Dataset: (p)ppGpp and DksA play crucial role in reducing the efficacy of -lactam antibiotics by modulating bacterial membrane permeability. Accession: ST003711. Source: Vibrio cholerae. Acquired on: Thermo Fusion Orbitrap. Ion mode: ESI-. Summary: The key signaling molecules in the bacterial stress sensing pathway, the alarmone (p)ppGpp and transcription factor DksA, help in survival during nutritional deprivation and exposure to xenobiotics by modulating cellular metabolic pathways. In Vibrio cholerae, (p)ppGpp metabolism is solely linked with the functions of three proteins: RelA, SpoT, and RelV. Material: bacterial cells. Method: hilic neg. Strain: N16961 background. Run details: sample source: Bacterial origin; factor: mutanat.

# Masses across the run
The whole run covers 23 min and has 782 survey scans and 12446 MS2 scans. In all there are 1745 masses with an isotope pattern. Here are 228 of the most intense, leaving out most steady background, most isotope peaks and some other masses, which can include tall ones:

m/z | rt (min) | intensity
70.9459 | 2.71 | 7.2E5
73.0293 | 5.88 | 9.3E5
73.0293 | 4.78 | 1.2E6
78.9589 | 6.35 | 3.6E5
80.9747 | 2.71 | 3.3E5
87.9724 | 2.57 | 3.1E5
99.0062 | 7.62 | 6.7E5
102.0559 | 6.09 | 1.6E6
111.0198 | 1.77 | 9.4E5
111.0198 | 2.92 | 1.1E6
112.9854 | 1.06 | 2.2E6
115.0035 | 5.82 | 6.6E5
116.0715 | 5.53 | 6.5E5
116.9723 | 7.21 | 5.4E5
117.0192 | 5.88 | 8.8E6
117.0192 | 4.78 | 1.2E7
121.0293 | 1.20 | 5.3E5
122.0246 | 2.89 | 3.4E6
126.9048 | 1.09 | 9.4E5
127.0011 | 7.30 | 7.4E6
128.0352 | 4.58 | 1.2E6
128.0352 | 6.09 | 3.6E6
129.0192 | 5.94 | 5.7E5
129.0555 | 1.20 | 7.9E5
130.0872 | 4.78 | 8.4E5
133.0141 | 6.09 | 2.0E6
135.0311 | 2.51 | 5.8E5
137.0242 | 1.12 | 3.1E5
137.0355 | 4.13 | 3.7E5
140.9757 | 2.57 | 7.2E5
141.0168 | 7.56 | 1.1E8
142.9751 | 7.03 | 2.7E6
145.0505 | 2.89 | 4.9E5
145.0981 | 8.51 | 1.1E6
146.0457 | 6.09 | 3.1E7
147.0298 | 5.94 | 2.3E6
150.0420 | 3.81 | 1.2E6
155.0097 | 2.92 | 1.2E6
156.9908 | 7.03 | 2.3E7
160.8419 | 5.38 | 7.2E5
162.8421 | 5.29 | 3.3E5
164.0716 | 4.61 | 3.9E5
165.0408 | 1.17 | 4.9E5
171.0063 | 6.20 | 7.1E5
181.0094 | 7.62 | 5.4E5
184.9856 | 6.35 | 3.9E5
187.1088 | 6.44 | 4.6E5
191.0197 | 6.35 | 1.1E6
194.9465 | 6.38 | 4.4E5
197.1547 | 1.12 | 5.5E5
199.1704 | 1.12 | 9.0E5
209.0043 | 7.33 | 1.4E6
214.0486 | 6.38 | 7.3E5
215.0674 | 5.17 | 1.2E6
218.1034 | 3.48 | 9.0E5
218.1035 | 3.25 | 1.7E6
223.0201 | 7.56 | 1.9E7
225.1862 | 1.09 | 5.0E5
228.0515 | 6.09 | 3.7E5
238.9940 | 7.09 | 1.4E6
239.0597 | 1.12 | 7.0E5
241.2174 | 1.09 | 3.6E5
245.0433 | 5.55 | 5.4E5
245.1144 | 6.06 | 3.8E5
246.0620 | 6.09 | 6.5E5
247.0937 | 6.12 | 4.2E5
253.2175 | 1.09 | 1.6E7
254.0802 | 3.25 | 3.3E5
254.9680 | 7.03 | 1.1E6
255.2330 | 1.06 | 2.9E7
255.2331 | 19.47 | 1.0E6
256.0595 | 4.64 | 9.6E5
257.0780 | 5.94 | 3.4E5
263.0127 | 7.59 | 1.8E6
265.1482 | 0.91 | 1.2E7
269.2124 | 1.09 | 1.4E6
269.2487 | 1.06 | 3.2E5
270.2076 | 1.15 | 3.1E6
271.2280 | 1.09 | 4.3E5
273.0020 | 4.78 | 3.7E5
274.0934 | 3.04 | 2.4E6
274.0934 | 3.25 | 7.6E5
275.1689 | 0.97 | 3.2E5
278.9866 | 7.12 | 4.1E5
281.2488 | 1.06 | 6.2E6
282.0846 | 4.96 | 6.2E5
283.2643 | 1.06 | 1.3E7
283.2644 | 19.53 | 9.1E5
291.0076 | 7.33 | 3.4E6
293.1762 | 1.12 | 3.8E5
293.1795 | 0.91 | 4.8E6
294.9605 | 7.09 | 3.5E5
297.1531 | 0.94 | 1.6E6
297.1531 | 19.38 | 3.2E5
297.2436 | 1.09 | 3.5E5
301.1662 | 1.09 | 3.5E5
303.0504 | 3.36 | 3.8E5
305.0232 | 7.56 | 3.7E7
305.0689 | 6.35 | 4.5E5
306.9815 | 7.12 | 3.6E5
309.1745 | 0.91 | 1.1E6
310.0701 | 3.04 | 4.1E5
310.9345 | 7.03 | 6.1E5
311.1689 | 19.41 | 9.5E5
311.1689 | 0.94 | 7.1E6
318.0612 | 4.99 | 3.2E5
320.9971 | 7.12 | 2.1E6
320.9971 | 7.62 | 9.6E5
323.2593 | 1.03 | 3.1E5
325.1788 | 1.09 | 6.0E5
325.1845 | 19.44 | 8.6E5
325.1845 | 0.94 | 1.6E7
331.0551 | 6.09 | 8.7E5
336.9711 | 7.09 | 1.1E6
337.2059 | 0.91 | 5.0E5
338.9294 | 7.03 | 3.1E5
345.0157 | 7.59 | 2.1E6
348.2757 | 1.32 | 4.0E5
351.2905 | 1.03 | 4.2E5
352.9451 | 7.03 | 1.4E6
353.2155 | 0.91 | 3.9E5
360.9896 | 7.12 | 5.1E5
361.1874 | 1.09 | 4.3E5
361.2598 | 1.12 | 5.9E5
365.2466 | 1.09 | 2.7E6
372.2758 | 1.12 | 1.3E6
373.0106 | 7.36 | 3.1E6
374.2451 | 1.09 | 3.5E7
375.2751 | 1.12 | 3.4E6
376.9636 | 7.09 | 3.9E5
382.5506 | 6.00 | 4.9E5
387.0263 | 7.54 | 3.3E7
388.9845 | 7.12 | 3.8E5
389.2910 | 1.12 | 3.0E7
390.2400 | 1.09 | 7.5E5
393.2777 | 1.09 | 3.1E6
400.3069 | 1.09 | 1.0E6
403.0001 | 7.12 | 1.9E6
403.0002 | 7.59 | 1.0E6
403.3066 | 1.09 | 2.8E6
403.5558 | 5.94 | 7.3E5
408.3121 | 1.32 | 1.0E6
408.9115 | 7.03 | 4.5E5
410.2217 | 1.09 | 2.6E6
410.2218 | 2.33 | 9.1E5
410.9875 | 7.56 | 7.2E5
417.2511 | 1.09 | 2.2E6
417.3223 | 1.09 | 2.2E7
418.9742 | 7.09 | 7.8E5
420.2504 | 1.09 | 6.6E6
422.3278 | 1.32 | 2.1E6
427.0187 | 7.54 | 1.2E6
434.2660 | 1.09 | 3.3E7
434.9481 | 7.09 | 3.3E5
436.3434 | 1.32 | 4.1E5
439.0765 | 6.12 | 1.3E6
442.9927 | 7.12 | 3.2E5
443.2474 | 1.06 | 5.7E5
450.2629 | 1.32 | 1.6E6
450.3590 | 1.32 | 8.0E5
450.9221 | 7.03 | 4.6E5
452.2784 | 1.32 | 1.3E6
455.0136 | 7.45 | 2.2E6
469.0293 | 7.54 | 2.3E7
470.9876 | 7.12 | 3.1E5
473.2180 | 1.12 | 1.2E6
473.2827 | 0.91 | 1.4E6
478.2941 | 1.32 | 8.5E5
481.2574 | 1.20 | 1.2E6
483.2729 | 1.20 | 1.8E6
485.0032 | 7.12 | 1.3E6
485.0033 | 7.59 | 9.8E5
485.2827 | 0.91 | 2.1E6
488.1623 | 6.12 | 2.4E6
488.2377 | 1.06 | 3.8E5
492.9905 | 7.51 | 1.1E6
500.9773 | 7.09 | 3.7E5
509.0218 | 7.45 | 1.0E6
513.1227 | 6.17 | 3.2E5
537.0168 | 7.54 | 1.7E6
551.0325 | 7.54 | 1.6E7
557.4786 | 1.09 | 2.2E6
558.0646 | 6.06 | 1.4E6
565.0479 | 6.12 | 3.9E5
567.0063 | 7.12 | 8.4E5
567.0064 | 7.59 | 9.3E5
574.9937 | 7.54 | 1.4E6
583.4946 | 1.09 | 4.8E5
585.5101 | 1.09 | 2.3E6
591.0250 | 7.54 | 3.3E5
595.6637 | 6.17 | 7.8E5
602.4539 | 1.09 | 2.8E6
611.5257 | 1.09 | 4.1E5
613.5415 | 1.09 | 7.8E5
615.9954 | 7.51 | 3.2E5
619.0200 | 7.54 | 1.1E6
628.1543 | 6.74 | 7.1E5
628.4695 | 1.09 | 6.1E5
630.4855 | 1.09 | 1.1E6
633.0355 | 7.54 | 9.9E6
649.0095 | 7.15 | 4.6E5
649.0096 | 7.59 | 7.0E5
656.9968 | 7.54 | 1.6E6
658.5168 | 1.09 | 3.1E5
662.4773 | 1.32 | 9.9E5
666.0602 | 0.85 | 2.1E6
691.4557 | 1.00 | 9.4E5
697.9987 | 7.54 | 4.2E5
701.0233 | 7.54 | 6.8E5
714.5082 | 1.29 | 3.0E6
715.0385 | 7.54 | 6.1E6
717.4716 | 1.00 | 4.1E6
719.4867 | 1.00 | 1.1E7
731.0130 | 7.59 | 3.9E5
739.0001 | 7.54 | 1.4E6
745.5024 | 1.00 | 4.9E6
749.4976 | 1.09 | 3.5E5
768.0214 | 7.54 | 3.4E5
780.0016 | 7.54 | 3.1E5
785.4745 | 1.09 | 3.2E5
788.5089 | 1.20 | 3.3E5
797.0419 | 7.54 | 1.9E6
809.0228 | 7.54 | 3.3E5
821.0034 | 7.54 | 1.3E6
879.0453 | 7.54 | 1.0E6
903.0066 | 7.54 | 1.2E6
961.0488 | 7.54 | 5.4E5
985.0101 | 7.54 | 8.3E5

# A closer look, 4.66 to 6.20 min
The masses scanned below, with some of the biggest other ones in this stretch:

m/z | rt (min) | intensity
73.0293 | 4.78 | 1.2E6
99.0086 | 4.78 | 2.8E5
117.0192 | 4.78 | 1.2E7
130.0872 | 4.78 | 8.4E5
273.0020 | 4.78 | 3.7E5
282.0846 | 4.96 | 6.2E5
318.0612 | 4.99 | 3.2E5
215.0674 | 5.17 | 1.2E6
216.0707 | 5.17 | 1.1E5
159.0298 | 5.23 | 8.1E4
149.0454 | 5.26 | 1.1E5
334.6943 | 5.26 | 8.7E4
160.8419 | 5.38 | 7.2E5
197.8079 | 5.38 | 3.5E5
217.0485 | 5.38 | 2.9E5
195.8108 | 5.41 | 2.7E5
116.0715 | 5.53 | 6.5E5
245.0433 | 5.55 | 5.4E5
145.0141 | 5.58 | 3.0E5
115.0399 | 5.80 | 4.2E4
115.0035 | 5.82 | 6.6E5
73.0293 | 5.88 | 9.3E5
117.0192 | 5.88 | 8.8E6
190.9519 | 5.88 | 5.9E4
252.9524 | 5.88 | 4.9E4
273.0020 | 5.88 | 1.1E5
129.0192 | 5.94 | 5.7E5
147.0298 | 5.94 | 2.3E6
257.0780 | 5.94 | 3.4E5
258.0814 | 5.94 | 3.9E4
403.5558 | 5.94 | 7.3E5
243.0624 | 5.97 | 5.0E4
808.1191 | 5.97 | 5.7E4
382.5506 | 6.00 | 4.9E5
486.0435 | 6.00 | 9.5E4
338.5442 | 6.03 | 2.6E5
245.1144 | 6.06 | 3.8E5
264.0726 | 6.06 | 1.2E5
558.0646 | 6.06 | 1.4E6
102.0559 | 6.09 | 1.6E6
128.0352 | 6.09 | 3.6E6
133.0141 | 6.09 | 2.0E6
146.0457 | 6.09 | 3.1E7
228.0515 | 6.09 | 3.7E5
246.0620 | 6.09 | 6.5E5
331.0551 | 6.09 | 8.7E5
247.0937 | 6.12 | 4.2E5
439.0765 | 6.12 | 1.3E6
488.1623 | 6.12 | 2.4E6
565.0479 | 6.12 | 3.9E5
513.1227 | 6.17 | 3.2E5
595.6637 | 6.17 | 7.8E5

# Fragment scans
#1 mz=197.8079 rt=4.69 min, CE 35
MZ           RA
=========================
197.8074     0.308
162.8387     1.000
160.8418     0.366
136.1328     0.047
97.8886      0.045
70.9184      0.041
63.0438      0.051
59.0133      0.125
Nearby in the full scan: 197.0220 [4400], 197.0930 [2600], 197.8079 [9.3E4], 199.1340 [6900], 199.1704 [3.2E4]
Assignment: Likely inorganic or metal-containing ion. Confidence 0.80.

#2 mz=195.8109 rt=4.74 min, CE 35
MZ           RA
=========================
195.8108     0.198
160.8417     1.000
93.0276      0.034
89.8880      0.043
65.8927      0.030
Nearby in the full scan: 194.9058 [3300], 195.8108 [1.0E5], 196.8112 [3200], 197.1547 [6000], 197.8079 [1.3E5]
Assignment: Likely inorganic or metal-containing ion. Confidence 0.65.

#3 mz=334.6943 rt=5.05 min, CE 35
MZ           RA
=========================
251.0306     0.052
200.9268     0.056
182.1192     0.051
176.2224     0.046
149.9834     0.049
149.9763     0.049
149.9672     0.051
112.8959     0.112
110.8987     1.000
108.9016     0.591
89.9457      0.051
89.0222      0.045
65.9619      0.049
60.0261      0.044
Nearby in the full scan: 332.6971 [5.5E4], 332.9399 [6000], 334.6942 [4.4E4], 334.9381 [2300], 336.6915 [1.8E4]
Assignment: Likely inorganic or metal-containing ion. Confidence 0.80.

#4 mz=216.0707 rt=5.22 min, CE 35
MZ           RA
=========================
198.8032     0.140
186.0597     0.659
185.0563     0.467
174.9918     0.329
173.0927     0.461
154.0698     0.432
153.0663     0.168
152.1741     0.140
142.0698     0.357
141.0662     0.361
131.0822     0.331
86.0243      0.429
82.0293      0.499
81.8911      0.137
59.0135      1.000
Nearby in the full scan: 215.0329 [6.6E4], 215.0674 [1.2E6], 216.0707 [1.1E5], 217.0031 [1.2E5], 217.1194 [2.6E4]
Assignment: Tentative composition C8H11N2O5-. What was isolated is the M+1 isotope of that ion. Confidence 0.78.

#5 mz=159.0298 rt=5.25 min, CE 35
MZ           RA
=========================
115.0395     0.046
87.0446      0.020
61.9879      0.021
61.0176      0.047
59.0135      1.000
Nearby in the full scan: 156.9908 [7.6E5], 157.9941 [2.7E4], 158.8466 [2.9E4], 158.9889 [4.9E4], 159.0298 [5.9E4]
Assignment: Ion formula C6H7O5-; adduct and structure open. Confidence 1.00.
Peaks: 59.0135 = C2H3O2- loss of C4H4O3 | 115.0395 = C5H7O3- loss of CO2

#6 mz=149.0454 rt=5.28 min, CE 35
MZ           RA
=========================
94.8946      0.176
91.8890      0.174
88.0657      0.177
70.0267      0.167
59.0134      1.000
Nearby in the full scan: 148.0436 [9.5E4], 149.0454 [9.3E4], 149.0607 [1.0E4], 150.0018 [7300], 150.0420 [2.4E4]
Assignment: C5H9O5-; most likely C5H10O5 as [M-H]-. No structure assigned. Confidence 0.84.
Peaks: 59.0134 = C2H3O2- loss of C3H6O3

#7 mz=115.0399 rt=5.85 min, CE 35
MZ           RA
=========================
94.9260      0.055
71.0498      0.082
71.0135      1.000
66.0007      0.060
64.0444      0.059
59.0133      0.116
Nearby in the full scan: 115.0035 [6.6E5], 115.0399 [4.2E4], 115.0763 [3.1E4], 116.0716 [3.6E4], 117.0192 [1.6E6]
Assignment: C5H7O3-; most likely C5H8O3 as [M-H]-. No structure assigned. Confidence 0.97.
Peaks: 59.0133 = C2H3O2- loss of C3H4O | 71.0135 = C3H3O2- loss of C2H4O | 71.0498 = C4H7O- loss of CO2
Structure candidates for C5H8O3 [M-H]-, most likely first: 3-ethenoxypropanoic acid, C=COCCC(=O)O, p=8% | 3-hydroxycyclobutane-1-carboxylic acid, O=C(O)C1CC(O)C1, p=5% | 4-methyloxetane-2-carboxylic acid, CC1CC(C(=O)O)O1, p=4% | 3-hydroxy-2-methylidenebutanoic acid, C=C(C(=O)O)C(C)O, p=3% | not listed, p=80%

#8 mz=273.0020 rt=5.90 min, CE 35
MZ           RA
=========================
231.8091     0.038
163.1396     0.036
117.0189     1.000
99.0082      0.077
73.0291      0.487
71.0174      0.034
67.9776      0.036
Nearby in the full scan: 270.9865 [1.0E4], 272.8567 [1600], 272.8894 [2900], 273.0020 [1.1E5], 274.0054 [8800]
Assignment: Tentative formulas, best first: C6H10O10P- 0.84. The first would be C6H11O10P as [M-H]-. Under C6H10O10P-: fragment formulas: 117.0189 C4H5O4-, 99.0082 C4H3O3-, 73.0291 C3H5O2-.

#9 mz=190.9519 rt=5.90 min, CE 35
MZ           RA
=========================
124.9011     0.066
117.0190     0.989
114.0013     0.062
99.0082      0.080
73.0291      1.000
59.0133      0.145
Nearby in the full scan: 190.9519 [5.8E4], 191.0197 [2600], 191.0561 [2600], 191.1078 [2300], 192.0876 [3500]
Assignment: No confident match or formula.

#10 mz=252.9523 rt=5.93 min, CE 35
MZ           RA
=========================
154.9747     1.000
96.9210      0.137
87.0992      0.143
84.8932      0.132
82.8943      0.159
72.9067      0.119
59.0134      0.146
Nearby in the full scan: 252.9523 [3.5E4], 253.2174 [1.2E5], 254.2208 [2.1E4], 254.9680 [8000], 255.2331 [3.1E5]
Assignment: Likely inorganic or metal-containing ion. Confidence 0.65. The spectrum may be mixed.

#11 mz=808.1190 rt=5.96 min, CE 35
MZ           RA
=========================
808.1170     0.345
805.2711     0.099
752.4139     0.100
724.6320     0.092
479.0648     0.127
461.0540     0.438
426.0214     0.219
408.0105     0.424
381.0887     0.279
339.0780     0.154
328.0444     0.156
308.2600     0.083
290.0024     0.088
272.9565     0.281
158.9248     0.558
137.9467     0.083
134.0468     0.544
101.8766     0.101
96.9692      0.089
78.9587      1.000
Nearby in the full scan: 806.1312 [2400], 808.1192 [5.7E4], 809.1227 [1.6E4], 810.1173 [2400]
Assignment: Ion formula C23H37N7O17P3S-; adduct and structure open. Confidence 1.00.
Peaks: 78.9587 = O3P- | 96.9692 = H2O4P- | 134.0468 = C5H4N5- | 808.1170 = C23H37N7O17P3S- precursor

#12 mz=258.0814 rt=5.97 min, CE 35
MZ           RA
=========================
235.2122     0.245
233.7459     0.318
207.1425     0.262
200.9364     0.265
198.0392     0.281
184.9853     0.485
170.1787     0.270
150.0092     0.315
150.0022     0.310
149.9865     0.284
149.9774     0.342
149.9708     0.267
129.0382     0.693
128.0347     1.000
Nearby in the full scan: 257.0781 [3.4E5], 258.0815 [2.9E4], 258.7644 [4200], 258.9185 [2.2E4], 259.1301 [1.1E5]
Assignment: Ion formula C10H13N2O6-; adduct and structure open. What was isolated is the M+1 isotope of that ion.

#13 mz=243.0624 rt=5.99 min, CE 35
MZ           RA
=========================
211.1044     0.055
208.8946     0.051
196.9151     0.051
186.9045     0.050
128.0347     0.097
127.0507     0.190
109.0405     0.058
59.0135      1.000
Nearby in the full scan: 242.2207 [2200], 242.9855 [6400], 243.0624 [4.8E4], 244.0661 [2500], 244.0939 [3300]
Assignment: C9H11N2O6-; most likely C9H12N2O6 as [M-H]-. No structure assigned. Confidence 0.78.
Peaks: 59.0135 = C2H3O2- loss of C7H8N2O4 | 109.0405 = C5H5N2O- loss of C4H6O5 | 127.0507 = C5H7N2O2- loss of C4H4O4 | 128.0347 = C5H6NO3- loss of C4H5NO3
Structure candidates for C9H12N2O6 [M-H]-, most likely first: NC(=O)C=CC(=O)NC(CCC(=O)O)C(=O)O (in silico), p=10% | CC(=O)C(=N)C(=O)NC(CCC(=O)O)C(=O)O (in silico), p=3% | not listed, p=87%

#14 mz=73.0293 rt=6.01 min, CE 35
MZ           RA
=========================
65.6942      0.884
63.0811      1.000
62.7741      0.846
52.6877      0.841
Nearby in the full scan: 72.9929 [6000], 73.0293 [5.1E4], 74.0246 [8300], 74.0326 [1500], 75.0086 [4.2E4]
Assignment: Tentative composition C3H5O2-. May be an in-source fragment. Much of the strong signal is not assigned to this ion.

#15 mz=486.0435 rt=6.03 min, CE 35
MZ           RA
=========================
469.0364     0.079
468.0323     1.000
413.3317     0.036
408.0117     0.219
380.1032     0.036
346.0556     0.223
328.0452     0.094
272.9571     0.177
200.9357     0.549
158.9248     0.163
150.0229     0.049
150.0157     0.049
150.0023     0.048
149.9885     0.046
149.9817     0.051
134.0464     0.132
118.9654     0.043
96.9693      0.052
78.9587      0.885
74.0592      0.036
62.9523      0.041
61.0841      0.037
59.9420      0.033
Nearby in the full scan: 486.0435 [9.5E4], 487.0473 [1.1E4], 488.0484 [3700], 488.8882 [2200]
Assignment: C12H18N5O12P2-; most likely C12H19N5O12P2 as [M-H]-. No structure assigned. Confidence 0.92. Likely class: Purine nucleotides.
Peaks: 78.9587 = O3P- | 96.9693 = H2O4P- | 200.9357 = C2H3O7P2- | 468.0323 = C12H16N5O11P2- loss of H2O
Structure candidates for C12H19N5O12P2 [M-H]-, most likely first: Nc1ncnc2c1ncn2C1OC(COP(=O)(O)OP(=O)(O)OCC(O)O)C(O)C1O (in silico), p=13% | not listed, p=87%

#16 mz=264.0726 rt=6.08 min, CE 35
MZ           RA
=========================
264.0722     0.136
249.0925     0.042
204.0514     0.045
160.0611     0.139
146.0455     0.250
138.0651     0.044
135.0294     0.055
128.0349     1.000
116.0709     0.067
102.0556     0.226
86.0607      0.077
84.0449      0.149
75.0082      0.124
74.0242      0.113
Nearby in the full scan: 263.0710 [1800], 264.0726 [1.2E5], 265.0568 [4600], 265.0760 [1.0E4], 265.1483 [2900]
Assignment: Ion formula C9H14NO8-; adduct and structure open. Confidence 1.00.
Peaks: 74.0242 = C2H4NO2- loss of C7H10O6 | 75.0082 = C2H3O3- loss of C7H11NO5 | 84.0449 = C4H6NO- loss of C5H8O7 | 86.0607 = C4H8NO- loss of C5H6O7 | 102.0556 = C4H8NO2- loss of C5H6O6 | 116.0709 = C5H10NO2- loss of C4H4O6 | 128.0349 = C5H6NO3- loss of C4H8O5 | 135.0294 = C4H7O5- loss of C5H7NO3 | 146.0455 = C5H8NO4- loss of C4H6O4 | 160.0611 = C6H10NO4- loss of C3H4O4 | 204.0514 = C7H10NO6- loss of C2H4O2 | 264.0722 = C9H14NO8- precursor

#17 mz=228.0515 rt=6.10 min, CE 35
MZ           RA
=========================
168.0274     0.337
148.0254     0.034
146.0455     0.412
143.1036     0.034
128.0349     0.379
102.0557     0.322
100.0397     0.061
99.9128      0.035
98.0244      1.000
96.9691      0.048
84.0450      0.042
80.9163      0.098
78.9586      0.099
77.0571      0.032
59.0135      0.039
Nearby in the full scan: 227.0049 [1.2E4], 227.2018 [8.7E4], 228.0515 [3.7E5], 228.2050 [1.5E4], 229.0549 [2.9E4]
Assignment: Ion formula C9H10NO6-; adduct and structure open. Confidence 0.94.
Peaks: 84.0450 = C4H6NO- loss of C5H4O5 | 98.0244 = C4H4NO2- loss of C5H6O4 | 100.0397 = C4H6NO2- loss of C5H4O4 | 128.0349 = C5H6NO3- loss of C4H4O3 | 146.0455 = C5H8NO4- loss of C4H2O2

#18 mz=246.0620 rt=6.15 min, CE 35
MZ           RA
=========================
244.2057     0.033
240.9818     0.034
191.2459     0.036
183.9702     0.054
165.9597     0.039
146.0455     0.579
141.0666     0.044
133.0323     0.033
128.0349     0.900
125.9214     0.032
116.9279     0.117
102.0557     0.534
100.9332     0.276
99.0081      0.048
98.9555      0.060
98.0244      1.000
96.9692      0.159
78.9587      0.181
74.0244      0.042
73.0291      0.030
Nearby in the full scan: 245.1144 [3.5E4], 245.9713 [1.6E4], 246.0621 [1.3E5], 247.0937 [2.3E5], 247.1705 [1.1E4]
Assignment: Tentatively N(2)-Succinylglutamate, O=C(O)CCC(=O)NC(CCC(=O)O)C(=O)O (C9H13NO7, [M-H]-). Confidence 0.57.
Peaks: 74.0244 = C2H4NO2- loss of C7H8O5 | 98.0244 = C4H4NO2- loss of C5H8O5 | 99.0081 = C4H3O3- loss of C5H9NO4 | 102.0557 = C4H8NO2- loss of C5H4O5 | 128.0349 = C5H6NO3- loss of C4H6O4 | 146.0455 = C5H8NO4- loss of C4H4O3
Structure candidates for C9H13NO7 [M-H]-, most likely first: N(2)-Succinylglutamate, O=C(O)CCC(=O)NC(CCC(=O)O)C(=O)O, p=57% | not listed, p=43%

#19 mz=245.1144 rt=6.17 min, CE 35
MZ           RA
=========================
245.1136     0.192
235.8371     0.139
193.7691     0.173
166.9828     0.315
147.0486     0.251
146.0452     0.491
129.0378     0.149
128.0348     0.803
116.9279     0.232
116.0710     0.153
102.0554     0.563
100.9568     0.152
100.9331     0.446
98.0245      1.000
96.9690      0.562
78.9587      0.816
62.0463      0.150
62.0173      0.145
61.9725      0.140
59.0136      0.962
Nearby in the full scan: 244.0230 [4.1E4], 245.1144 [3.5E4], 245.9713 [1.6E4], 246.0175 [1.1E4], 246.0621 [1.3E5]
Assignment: Tentatively Val-Glu, CC(C)C(N)C(=O)NC(CCC(=O)O)C(=O)O or a related isomer (C10H18N2O5, [M-H]-). Confidence 0.57.
Peaks: 59.0136 = C2H3O2- loss of C8H14N2O3 | 98.0245 = C4H4NO2- loss of C6H13NO3 | 102.0554 = C4H8NO2- loss of C6H9NO3 | 116.0710 = C5H10NO2- loss of C5H7NO3 | 128.0348 = C5H6NO3- loss of C5H11NO2 | 146.0452 = C5H8NO4- loss of C5H9NO | 245.1136 = C10H17N2O5- precursor

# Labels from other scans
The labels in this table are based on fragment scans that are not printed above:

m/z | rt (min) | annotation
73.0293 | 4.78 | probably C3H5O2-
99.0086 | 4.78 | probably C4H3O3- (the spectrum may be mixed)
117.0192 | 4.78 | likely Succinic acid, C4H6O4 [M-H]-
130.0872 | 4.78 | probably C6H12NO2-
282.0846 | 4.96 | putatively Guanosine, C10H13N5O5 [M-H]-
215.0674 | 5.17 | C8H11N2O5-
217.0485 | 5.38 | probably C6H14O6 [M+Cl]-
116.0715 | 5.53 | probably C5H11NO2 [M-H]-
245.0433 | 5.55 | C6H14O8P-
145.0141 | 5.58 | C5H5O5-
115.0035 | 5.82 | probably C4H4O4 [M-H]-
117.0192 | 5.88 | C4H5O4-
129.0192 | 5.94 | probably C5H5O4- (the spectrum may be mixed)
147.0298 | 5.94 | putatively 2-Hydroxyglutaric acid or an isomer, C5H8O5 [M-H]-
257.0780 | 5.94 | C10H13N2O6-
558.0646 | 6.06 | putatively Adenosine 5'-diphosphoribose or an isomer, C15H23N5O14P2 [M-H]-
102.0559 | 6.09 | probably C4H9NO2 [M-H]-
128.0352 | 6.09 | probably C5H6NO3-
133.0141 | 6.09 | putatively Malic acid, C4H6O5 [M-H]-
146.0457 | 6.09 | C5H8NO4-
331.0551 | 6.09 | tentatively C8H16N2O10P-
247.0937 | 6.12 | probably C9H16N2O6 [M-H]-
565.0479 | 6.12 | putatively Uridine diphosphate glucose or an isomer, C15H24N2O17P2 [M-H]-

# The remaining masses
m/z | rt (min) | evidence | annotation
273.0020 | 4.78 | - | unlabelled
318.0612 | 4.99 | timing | probably [M+Cl]- of the molecule that gives 282.0846 (putatively Guanosine)
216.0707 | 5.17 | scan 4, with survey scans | probably an isotope peak of 215.0674
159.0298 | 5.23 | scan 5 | C6H7O5-
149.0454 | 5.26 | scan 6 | probably C5H10O5 [M-H]-
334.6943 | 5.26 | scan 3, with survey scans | probably an isotope peak of 332.6970
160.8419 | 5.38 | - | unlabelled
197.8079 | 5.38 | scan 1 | probably an inorganic or metal-containing ion
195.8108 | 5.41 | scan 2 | probably an inorganic or metal-containing ion
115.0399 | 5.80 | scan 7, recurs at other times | probably C5H8O3 [M-H]- (perhaps background, or a peak's tail)
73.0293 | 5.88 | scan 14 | tentatively C3H5O2- (the spectrum may be mixed)
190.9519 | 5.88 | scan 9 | unlabelled
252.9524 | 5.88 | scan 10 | probably an inorganic or metal-containing ion
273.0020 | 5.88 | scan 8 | unlabelled
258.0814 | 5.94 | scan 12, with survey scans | probably an isotope peak of 257.0780
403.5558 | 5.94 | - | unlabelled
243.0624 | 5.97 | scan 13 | probably C9H12N2O6 [M-H]-
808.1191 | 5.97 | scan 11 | C23H37N7O17P3S-
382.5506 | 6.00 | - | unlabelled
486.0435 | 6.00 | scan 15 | probably C12H19N5O12P2 [M-H]-
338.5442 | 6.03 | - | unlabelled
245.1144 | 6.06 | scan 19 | tentatively Val-Glu or an isomer, C10H18N2O5 [M-H]-
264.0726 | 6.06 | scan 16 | C9H14NO8-
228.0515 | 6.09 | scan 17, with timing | probably [M-H-H2O]- of the molecule that gives 246.0620 (tentatively N(2)-Succinylglutamate)
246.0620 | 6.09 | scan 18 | tentatively N(2)-Succinylglutamate, C9H13NO7 [M-H]-
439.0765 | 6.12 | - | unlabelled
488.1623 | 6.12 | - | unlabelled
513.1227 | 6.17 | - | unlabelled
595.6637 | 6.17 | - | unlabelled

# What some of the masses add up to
- At 4.96 min, 2 masses probably come from one molecule, putatively Guanosine (C10H13N5O5): 282.0846 [M-H]- and 318.0612 [M+Cl]-.
- At 6.09 min, 2 masses probably come from one molecule, tentatively N(2)-Succinylglutamate (C9H13NO7): 246.0620 [M-H]- and 228.0515 [M-H-H2O]-.